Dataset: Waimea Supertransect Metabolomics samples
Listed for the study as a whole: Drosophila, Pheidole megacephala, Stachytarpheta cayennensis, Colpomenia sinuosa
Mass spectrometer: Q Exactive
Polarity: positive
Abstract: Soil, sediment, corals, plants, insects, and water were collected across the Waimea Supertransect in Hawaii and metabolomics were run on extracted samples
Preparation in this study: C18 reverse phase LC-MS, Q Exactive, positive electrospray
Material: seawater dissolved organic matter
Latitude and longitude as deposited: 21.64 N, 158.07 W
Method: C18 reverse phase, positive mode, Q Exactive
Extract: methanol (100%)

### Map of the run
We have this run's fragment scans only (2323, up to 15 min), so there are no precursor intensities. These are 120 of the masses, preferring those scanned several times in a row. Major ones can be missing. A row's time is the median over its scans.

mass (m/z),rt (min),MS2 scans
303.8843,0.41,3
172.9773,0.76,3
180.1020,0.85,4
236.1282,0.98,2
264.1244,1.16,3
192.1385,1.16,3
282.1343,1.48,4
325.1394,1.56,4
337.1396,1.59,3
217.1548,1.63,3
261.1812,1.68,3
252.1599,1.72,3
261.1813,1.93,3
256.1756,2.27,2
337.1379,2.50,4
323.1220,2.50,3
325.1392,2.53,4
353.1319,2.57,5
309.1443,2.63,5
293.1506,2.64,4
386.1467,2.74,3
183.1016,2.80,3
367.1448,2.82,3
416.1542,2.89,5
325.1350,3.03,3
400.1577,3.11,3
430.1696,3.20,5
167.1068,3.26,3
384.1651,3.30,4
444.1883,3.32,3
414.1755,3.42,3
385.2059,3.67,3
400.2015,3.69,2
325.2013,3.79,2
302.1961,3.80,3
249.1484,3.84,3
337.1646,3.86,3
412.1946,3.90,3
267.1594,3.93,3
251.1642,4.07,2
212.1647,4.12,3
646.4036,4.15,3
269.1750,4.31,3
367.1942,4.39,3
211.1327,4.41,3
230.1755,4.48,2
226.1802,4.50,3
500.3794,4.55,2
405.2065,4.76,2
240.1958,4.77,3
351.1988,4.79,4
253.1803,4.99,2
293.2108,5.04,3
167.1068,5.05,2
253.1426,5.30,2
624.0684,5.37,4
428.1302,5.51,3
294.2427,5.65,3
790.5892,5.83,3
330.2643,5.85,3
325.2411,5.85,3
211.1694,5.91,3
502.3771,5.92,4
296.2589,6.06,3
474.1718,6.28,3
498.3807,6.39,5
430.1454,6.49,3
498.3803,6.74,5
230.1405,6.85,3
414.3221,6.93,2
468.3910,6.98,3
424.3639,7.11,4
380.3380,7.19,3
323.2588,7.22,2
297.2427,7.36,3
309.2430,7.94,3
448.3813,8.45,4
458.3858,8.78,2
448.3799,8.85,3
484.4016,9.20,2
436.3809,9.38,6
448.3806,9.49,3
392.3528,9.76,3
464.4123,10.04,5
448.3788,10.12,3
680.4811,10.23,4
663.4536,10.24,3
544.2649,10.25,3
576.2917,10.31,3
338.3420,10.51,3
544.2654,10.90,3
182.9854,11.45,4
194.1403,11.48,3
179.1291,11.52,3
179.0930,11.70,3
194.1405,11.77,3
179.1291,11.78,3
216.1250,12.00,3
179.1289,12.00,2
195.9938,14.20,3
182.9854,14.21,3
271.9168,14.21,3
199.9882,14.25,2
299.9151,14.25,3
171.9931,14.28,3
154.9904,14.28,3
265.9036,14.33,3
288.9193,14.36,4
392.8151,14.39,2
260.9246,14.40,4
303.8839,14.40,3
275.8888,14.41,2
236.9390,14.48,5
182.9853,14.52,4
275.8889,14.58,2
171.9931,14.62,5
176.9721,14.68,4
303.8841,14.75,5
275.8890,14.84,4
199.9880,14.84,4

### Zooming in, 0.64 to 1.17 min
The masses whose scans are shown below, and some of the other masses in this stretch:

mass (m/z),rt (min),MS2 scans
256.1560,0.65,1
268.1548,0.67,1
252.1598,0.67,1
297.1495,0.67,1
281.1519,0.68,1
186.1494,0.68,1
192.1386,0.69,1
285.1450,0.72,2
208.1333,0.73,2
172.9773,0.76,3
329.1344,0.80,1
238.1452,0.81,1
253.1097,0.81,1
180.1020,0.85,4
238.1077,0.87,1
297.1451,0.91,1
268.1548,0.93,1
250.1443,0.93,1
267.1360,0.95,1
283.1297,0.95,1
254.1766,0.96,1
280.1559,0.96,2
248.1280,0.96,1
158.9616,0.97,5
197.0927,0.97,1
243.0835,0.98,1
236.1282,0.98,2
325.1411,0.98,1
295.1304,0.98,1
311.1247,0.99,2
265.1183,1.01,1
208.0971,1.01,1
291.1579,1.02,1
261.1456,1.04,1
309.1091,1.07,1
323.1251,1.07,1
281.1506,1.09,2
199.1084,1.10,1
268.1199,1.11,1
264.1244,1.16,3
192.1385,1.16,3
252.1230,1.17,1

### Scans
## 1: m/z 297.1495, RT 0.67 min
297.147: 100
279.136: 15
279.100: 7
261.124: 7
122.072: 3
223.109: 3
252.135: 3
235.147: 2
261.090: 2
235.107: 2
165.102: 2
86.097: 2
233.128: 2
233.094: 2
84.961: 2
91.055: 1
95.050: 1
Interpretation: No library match. No formula scored well. Fragments with one fitting formula: 122.072 C6H8N3+, 95.050 C6H7O+, 91.055 C7H7+, 86.097 C5H12N+.

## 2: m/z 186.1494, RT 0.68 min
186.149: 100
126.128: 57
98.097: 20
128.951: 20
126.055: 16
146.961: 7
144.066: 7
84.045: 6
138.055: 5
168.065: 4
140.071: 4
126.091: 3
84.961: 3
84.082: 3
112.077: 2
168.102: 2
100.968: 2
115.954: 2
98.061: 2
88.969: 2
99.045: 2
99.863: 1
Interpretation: C10H20NO2+; most likely C10H19NO2 as [M+H]+. No structure assigned.
Peaks:
- 186.149 C10H20NO2+ precursor
- 126.128 C8H16N+ (C2H4O2 lost)
- 126.091 C7H12NO+ (C3H8O lost)
- 112.077 C6H10NO+ (C4H10O lost)
- 98.097 C6H12N+ (C4H8O2 lost)
- 84.082 C5H10N+
- 84.045 C4H6NO+

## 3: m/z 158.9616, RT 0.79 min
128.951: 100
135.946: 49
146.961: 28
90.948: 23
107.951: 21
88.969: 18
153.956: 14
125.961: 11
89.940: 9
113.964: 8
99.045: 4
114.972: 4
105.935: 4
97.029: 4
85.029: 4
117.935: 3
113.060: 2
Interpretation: Likely salt cluster ion.

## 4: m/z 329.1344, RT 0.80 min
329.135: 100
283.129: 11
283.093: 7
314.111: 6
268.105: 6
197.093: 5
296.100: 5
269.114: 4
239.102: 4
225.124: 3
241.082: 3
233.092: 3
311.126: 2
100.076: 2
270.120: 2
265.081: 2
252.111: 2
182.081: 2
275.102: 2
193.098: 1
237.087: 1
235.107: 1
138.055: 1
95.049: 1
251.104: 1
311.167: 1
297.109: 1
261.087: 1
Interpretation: [M+H]+ of C14H20N2O7; best candidate, uncertain: CC=C(NC1=C(OC)C(=NCC(=O)O)CC(O)(CO)C1)C(=O)O. Likely class: Carboxylic acids and derivatives.
Peaks:
- 329.135 C14H21N2O7+ precursor
- 314.111 C13H18N2O7+•
- 311.126 C14H19N2O6+ (H2O lost)
- 297.109 C13H17N2O6+ (CH4O lost)
- 296.100 C13H16N2O6+•
- 283.129 C13H19N2O5+ (CH2O2 lost)
- 283.093 C12H15N2O6+ (C2H6O lost)
- 275.102 C11H17NO7+•
- 269.114 C12H17N2O5+ (C2H4O2 lost)
- 261.087 C13H13N2O4+
- 252.111 C12H16N2O4+•
- 251.104 C12H15N2O4+ (C2H6O3 lost)
- 241.082 C10H13N2O5+ (C4H8O2 lost)
- 233.092 C12H13N2O3+
- 225.124 C11H17N2O3+
- 197.093 C9H13N2O3+
- 193.098 C10H13N2O2+
- 182.081 C9H12NO3+
- 138.055 C7H8NO2+
- 100.076 C5H10NO+
- 95.049 C6H7O+
Possible structures for C14H20N2O7 [M+H]+ (probability):
- CC=C(NC1=C(OC)C(=NCC(=O)O)CC(O)(CO)C1)C(=O)O 56%
- COC1=C(NCC(=O)O)CC(=CO)C=C1NC(C(=O)O)C(C)O 9%
- not listed 35%

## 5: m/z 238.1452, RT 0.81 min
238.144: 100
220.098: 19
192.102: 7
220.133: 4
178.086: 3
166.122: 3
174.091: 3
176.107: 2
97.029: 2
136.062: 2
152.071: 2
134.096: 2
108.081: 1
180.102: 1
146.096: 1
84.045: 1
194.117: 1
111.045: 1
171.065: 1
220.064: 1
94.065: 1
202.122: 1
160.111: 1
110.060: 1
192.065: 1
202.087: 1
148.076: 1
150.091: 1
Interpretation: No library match. No formula scored well. Fragments with one fitting formula: 111.045 C6H7O2+, 108.081 C7H10N+, 97.029 C5H5O2+, 84.045 C4H6NO+.

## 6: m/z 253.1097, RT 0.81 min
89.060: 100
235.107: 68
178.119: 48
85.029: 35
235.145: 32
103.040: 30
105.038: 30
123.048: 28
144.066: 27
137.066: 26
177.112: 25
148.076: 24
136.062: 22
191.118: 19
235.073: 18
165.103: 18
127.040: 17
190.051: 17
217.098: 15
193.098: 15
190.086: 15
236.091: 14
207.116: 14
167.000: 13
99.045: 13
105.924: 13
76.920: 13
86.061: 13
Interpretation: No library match. No formula scored well. Fragments with one fitting formula: 165.103 C9H13N2O+, 103.040 C4H7O3+, 89.060 C4H9O2+, 85.029 C4H5O2+.

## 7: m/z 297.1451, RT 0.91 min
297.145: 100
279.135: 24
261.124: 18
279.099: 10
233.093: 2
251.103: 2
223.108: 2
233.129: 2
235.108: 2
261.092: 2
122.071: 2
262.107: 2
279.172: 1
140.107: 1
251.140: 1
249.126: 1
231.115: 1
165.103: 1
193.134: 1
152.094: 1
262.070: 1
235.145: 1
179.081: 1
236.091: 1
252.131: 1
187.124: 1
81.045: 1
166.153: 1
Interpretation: C14H21N2O5+; most likely C14H20N2O5 as [M+H]+. No structure assigned.
Peaks:
- 297.145 C14H21N2O5+ precursor
- 279.135 C14H19N2O4+ (H2O lost)
- 261.124 C14H17N2O3+ (2 H2O lost)
- 251.140 C13H19N2O3+ (CH2O2 lost)
- 251.103 C12H15N2O4+ (C2H6O lost)
- 235.145 C13H19N2O2+ (CH2O3 lost)
- 235.108 C12H15N2O3+ (C2H6O2 lost)
- 233.129 C13H17N2O2+ (CH2O2 + H2O lost)
- 233.093 C12H13N2O3+
- 223.108 C11H15N2O3+ (C3H6O2 lost)
- 193.134 C11H17N2O+
- 187.124 C12H15N2+
- 179.081 C9H11N2O2+
- 165.103 C9H13N2O+
- 140.107 C8H14NO+
- 81.045 C4H5N2+

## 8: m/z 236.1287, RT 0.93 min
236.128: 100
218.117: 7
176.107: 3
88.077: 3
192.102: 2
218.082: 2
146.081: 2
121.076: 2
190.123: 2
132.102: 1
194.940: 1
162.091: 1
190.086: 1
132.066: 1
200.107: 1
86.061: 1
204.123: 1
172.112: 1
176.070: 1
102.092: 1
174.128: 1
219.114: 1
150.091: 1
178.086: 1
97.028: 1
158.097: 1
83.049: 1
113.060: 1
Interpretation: Ion formula C13H18NO3+; adduct and structure open. This scan alone may not settle the call.
Peaks:
- 236.128 C13H18NO3+ precursor
- 192.102 C11H14NO2+ (C2H4O lost)
- 190.123 C12H16NO+ (CH2O2 lost)
- 190.086 C11H12NO2+ (C2H6O lost)
- 178.086 C10H12NO2+ (C3H6O lost)
- 176.107 C11H14NO+ (C2H4O2 lost)
- 174.128 C12H16N+ (CH2O3 lost)
- 158.097 C11H12N+ (C2H6O3 lost)
- 146.081 C6H12NO3+ (C7H6 lost)
- 132.102 C6H14NO2+
- 132.066 C5H10NO3+
- 113.060 C6H9O2+
- 102.092 C5H12NO+
- 97.028 C5H5O2+
- 88.077 C4H10NO+
- 86.061 C4H8NO+
- 83.049 C5H7O+

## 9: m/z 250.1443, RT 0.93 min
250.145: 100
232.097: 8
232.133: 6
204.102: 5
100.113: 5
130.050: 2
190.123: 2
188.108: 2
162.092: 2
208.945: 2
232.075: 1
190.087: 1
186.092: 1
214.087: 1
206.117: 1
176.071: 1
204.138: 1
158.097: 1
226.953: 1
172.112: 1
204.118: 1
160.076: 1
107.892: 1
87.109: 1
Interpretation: Best ion formula, uncertain: C14H20NO3+.
Peaks:
- 250.145 C14H20NO3+ precursor
- 204.102 C12H14NO2+ (C2H6O lost)
- 190.123 C12H16NO+ (C2H4O2 lost)
- 190.087 C11H12NO2+ (C3H8O lost)
- 188.108 C12H14NO+ (C2H6O2 lost)
- 186.092 C12H12NO+
- 176.071 C10H10NO2+ (C4H10O lost)
- 172.112 C12H14N+ (C2H6O3 lost)
- 162.092 C10H12NO+ (C4H8O2 lost)
- 160.076 C10H10NO+ (C4H10O2 lost)
- 158.097 C11H12N+ (C3H8O3 lost)
- 130.050 C5H8NO3+
- 100.113 C6H14N+

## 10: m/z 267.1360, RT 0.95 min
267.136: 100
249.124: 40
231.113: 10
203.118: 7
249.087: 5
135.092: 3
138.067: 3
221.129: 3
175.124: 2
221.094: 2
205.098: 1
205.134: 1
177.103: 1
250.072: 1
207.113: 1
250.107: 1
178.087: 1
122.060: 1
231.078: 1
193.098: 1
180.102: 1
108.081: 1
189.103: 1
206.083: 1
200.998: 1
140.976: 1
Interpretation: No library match. No formula scored well. Fragments with one fitting formula: 135.092 C8H11N2+.

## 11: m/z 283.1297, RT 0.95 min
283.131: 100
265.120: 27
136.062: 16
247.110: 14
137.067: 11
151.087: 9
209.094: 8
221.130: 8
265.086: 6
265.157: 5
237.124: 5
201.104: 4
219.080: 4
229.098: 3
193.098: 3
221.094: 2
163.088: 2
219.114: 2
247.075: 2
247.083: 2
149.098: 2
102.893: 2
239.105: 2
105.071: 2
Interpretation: C13H19N2O5+; most likely C13H18N2O5 as [M+H]+. No structure assigned.
Peaks:
- 283.131 C13H19N2O5+ precursor
- 265.120 C13H17N2O4+ (H2O lost)
- 247.110 C13H15N2O3+ (2 H2O lost)
- 237.124 C12H17N2O3+ (CH2O2 lost)
- 229.098 C13H13N2O2+ (3 H2O lost)
- 221.130 C12H17N2O2+ (CH2O3 lost)
- 221.094 C11H13N2O3+ (C2H6O2 lost)
- 219.114 C12H15N2O2+ (CH2O2 + H2O lost)
- 209.094 C10H13N2O3+ (C3H6O2 lost)
- 201.104 C12H13N2O+
- 193.098 C10H13N2O2+ (C3H6O3 lost)
- 163.088 C9H11N2O+
- 151.087 C8H11N2O+
- 136.062 C4H10NO4+
- 105.071 C8H9+

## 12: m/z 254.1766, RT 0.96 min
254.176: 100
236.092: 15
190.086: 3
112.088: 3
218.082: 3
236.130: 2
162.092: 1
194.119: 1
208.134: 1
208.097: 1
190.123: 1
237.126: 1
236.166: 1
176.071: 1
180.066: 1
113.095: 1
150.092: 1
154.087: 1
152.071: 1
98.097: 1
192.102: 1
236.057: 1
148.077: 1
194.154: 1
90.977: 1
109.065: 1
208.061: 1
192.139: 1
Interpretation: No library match. No formula scored well. Fragments with one fitting formula: 150.092 C9H12NO+, 98.097 C6H12N+.

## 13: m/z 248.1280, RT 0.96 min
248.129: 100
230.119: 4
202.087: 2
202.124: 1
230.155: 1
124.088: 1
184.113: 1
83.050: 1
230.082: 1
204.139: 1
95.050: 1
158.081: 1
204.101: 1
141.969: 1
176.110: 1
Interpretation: C14H18NO3+; most likely C14H17NO3 as [M+H]+. No structure assigned.
Peaks:
- 248.129 C14H18NO3+ precursor
- 230.119 C14H16NO2+ (H2O lost)
- 204.139 C13H18NO+ (CO2 lost)
- 202.124 C13H16NO+ (CH2O2 lost)
- 202.087 C12H12NO2+ (C2H6O lost)
- 184.113 C13H14N+ (CH2O2 + H2O lost)
- 158.081 C7H12NO3+ (C7H6 lost)
- 95.050 C6H7O+
- 83.050 C5H7O+

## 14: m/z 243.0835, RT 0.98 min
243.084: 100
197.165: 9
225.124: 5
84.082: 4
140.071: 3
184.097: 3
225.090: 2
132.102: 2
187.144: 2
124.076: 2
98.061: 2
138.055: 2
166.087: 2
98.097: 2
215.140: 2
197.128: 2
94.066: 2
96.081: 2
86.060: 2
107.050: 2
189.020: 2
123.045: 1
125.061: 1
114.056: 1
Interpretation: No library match. No formula scored well. Fragments with one fitting formula: 107.050 C7H7O+.

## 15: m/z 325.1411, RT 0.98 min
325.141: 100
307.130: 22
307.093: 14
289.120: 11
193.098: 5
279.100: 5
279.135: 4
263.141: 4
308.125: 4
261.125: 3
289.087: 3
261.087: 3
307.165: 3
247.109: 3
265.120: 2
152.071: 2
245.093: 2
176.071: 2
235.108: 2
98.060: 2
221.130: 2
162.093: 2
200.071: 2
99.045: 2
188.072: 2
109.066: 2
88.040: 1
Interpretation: Best ion formula, uncertain: C15H21N2O6+. This scan alone may not settle the call.
Peaks:
- 325.141 C15H21N2O6+ precursor
- 307.130 C15H19N2O5+ (H2O lost)
- 289.120 C15H17N2O4+ (2 H2O lost)
- 279.135 C14H19N2O4+ (CH2O2 lost)
- 279.100 C13H15N2O5+ (C2H6O lost)
- 265.120 C13H17N2O4+ (C2H4O2 lost)
- 263.141 C14H19N2O3+ (CH2O3 lost)
- 261.125 C14H17N2O3+ (CH2O2 + H2O lost)
- 261.087 C13H13N2O4+
- 247.109 C13H15N2O3+ (C2H6O3 lost)
- 245.093 C13H13N2O3+
- 235.108 C12H15N2O3+ (C3H6O3 lost)
- 221.130 C12H17N2O2+
- 200.071 C12H10NO2+
- 193.098 C10H13N2O2+
- 188.072 C11H10NO2+
- 176.071 C10H10NO2+
- 162.093 C10H12NO+
- 152.071 C8H10NO2+
- 109.066 C7H9O+
- 99.045 C5H7O2+
- 98.060 C5H8NO+
- 88.040 C3H6NO2+

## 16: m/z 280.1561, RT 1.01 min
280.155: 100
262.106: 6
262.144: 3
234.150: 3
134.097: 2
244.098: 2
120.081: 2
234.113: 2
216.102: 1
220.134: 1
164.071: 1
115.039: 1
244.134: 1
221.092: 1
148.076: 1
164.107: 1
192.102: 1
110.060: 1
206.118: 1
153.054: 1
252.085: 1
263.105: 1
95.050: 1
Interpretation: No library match. No formula scored well. Fragments with one fitting formula: 134.097 C9H12N+, 120.081 C8H10N+, 115.039 C5H7O3+, 110.060 C6H8NO+, 95.050 C6H7O+.

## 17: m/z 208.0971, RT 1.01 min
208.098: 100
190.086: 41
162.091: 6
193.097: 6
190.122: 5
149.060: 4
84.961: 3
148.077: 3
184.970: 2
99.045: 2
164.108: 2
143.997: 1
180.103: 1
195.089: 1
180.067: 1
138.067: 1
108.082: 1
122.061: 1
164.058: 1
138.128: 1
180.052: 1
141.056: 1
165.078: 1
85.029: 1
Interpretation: C11H14NO3+; most likely C11H13NO3 as [M+H]+. No structure assigned.
Peaks:
- 208.098 C11H14NO3+ precursor
- 190.086 C11H12NO2+ (H2O lost)
- 162.091 C10H12NO+ (CH2O2 lost)
- 149.060 C9H9O2+ (C2H5NO lost)
- 148.077 C9H10NO+ (C2H4O2 lost)
- 99.045 C5H7O2+

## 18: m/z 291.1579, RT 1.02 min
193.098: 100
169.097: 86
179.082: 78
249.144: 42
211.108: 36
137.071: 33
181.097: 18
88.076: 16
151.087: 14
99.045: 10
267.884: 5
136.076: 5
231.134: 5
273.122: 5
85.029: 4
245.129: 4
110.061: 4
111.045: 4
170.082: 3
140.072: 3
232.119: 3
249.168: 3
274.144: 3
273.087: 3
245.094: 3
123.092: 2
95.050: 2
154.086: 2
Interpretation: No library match. No formula scored well. Fragments with one fitting formula: 99.045 C5H7O2+, 88.076 C4H10NO+.

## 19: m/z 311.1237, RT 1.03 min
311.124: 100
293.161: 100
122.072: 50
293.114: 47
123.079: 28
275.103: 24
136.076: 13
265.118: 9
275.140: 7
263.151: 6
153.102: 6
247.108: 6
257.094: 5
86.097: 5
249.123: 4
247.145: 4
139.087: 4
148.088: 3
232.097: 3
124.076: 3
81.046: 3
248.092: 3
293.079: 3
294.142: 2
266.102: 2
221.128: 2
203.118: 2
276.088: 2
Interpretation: Best ion formula, uncertain: C14H19N2O6+.

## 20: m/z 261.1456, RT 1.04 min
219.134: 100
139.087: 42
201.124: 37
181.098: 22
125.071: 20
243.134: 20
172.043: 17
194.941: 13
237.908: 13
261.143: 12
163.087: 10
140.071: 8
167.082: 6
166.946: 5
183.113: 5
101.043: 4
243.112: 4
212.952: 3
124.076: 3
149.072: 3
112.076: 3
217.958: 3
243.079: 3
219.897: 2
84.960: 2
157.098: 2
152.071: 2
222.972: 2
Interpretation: C11H21N2O5+; most likely C11H20N2O5 as [M+H]+. No structure assigned.
Peaks:
- 261.143 C11H21N2O5+ precursor
- 219.134 C9H19N2O4+ (C2H2O lost)
- 201.124 C9H17N2O3+ (C2H4O2 lost)
- 183.113 C9H15N2O2+ (C2H6O3 lost)
- 181.098 C9H13N2O2+
- 167.082 C8H11N2O2+
- 163.087 C9H11N2O+
- 140.071 C7H10NO2+
- 139.087 C7H11N2O+
- 125.071 C6H9N2O+
Possible structures for C11H20N2O5 [M+H]+ (probability):
- pochonicine, CC(=O)NCC1C(O)C(O)C2C(O)CC(CO)N12 11%
- not listed 89%

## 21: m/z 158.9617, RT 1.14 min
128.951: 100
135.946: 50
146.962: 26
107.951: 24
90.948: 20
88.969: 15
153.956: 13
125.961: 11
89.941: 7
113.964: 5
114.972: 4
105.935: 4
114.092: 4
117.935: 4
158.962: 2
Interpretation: Likely salt cluster ion.

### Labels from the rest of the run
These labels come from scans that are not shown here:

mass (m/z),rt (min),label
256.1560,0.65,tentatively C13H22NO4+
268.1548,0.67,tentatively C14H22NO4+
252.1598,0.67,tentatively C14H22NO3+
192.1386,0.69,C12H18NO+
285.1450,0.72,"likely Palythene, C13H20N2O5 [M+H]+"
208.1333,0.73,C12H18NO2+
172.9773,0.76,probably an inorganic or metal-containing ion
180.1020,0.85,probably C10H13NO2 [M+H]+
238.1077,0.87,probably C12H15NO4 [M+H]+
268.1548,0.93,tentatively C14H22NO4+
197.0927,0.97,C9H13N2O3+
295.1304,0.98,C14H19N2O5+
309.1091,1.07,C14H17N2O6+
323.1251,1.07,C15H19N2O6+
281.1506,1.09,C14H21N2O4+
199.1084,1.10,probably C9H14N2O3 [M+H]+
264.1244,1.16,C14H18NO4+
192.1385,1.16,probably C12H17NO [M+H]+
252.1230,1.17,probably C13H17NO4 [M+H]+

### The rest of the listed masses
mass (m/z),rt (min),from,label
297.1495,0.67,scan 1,unassigned
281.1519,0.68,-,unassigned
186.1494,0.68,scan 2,probably C10H19NO2 [M+H]+
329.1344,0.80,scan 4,"tentatively CC=C(NC1=C(OC)C(=NCC(=O)O)CC(O)(CO)C1)C(=O)O, C14H20N2O7 [M+H]+"
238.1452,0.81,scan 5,unassigned
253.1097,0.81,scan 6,unassigned
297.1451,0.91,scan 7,probably C14H20N2O5 [M+H]+
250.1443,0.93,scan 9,tentatively C14H20NO3+
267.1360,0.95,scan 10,unassigned
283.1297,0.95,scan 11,probably C13H18N2O5 [M+H]+
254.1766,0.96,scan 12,unassigned
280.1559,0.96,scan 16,unassigned
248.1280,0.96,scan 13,probably C14H17NO3 [M+H]+
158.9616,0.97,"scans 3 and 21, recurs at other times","probably a salt cluster ion (perhaps background, or a peak's tail)"
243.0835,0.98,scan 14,unassigned
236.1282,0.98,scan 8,probably C13H18NO3+
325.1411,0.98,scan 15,tentatively C15H21N2O6+
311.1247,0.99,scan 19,tentatively C14H19N2O6+
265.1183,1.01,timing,probably [M+H-H2O]+ of the molecule that gives 283.1297 (C13H18N2O5)
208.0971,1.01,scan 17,probably C11H13NO3 [M+H]+
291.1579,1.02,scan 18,unassigned
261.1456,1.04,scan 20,probably C11H20N2O5 [M+H]+
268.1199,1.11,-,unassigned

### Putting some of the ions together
- At 0.95 min, 2 masses probably come from one molecule, C13H18N2O5: 283.1297 [M+H]+ and 265.1183 [M+H-H2O]+.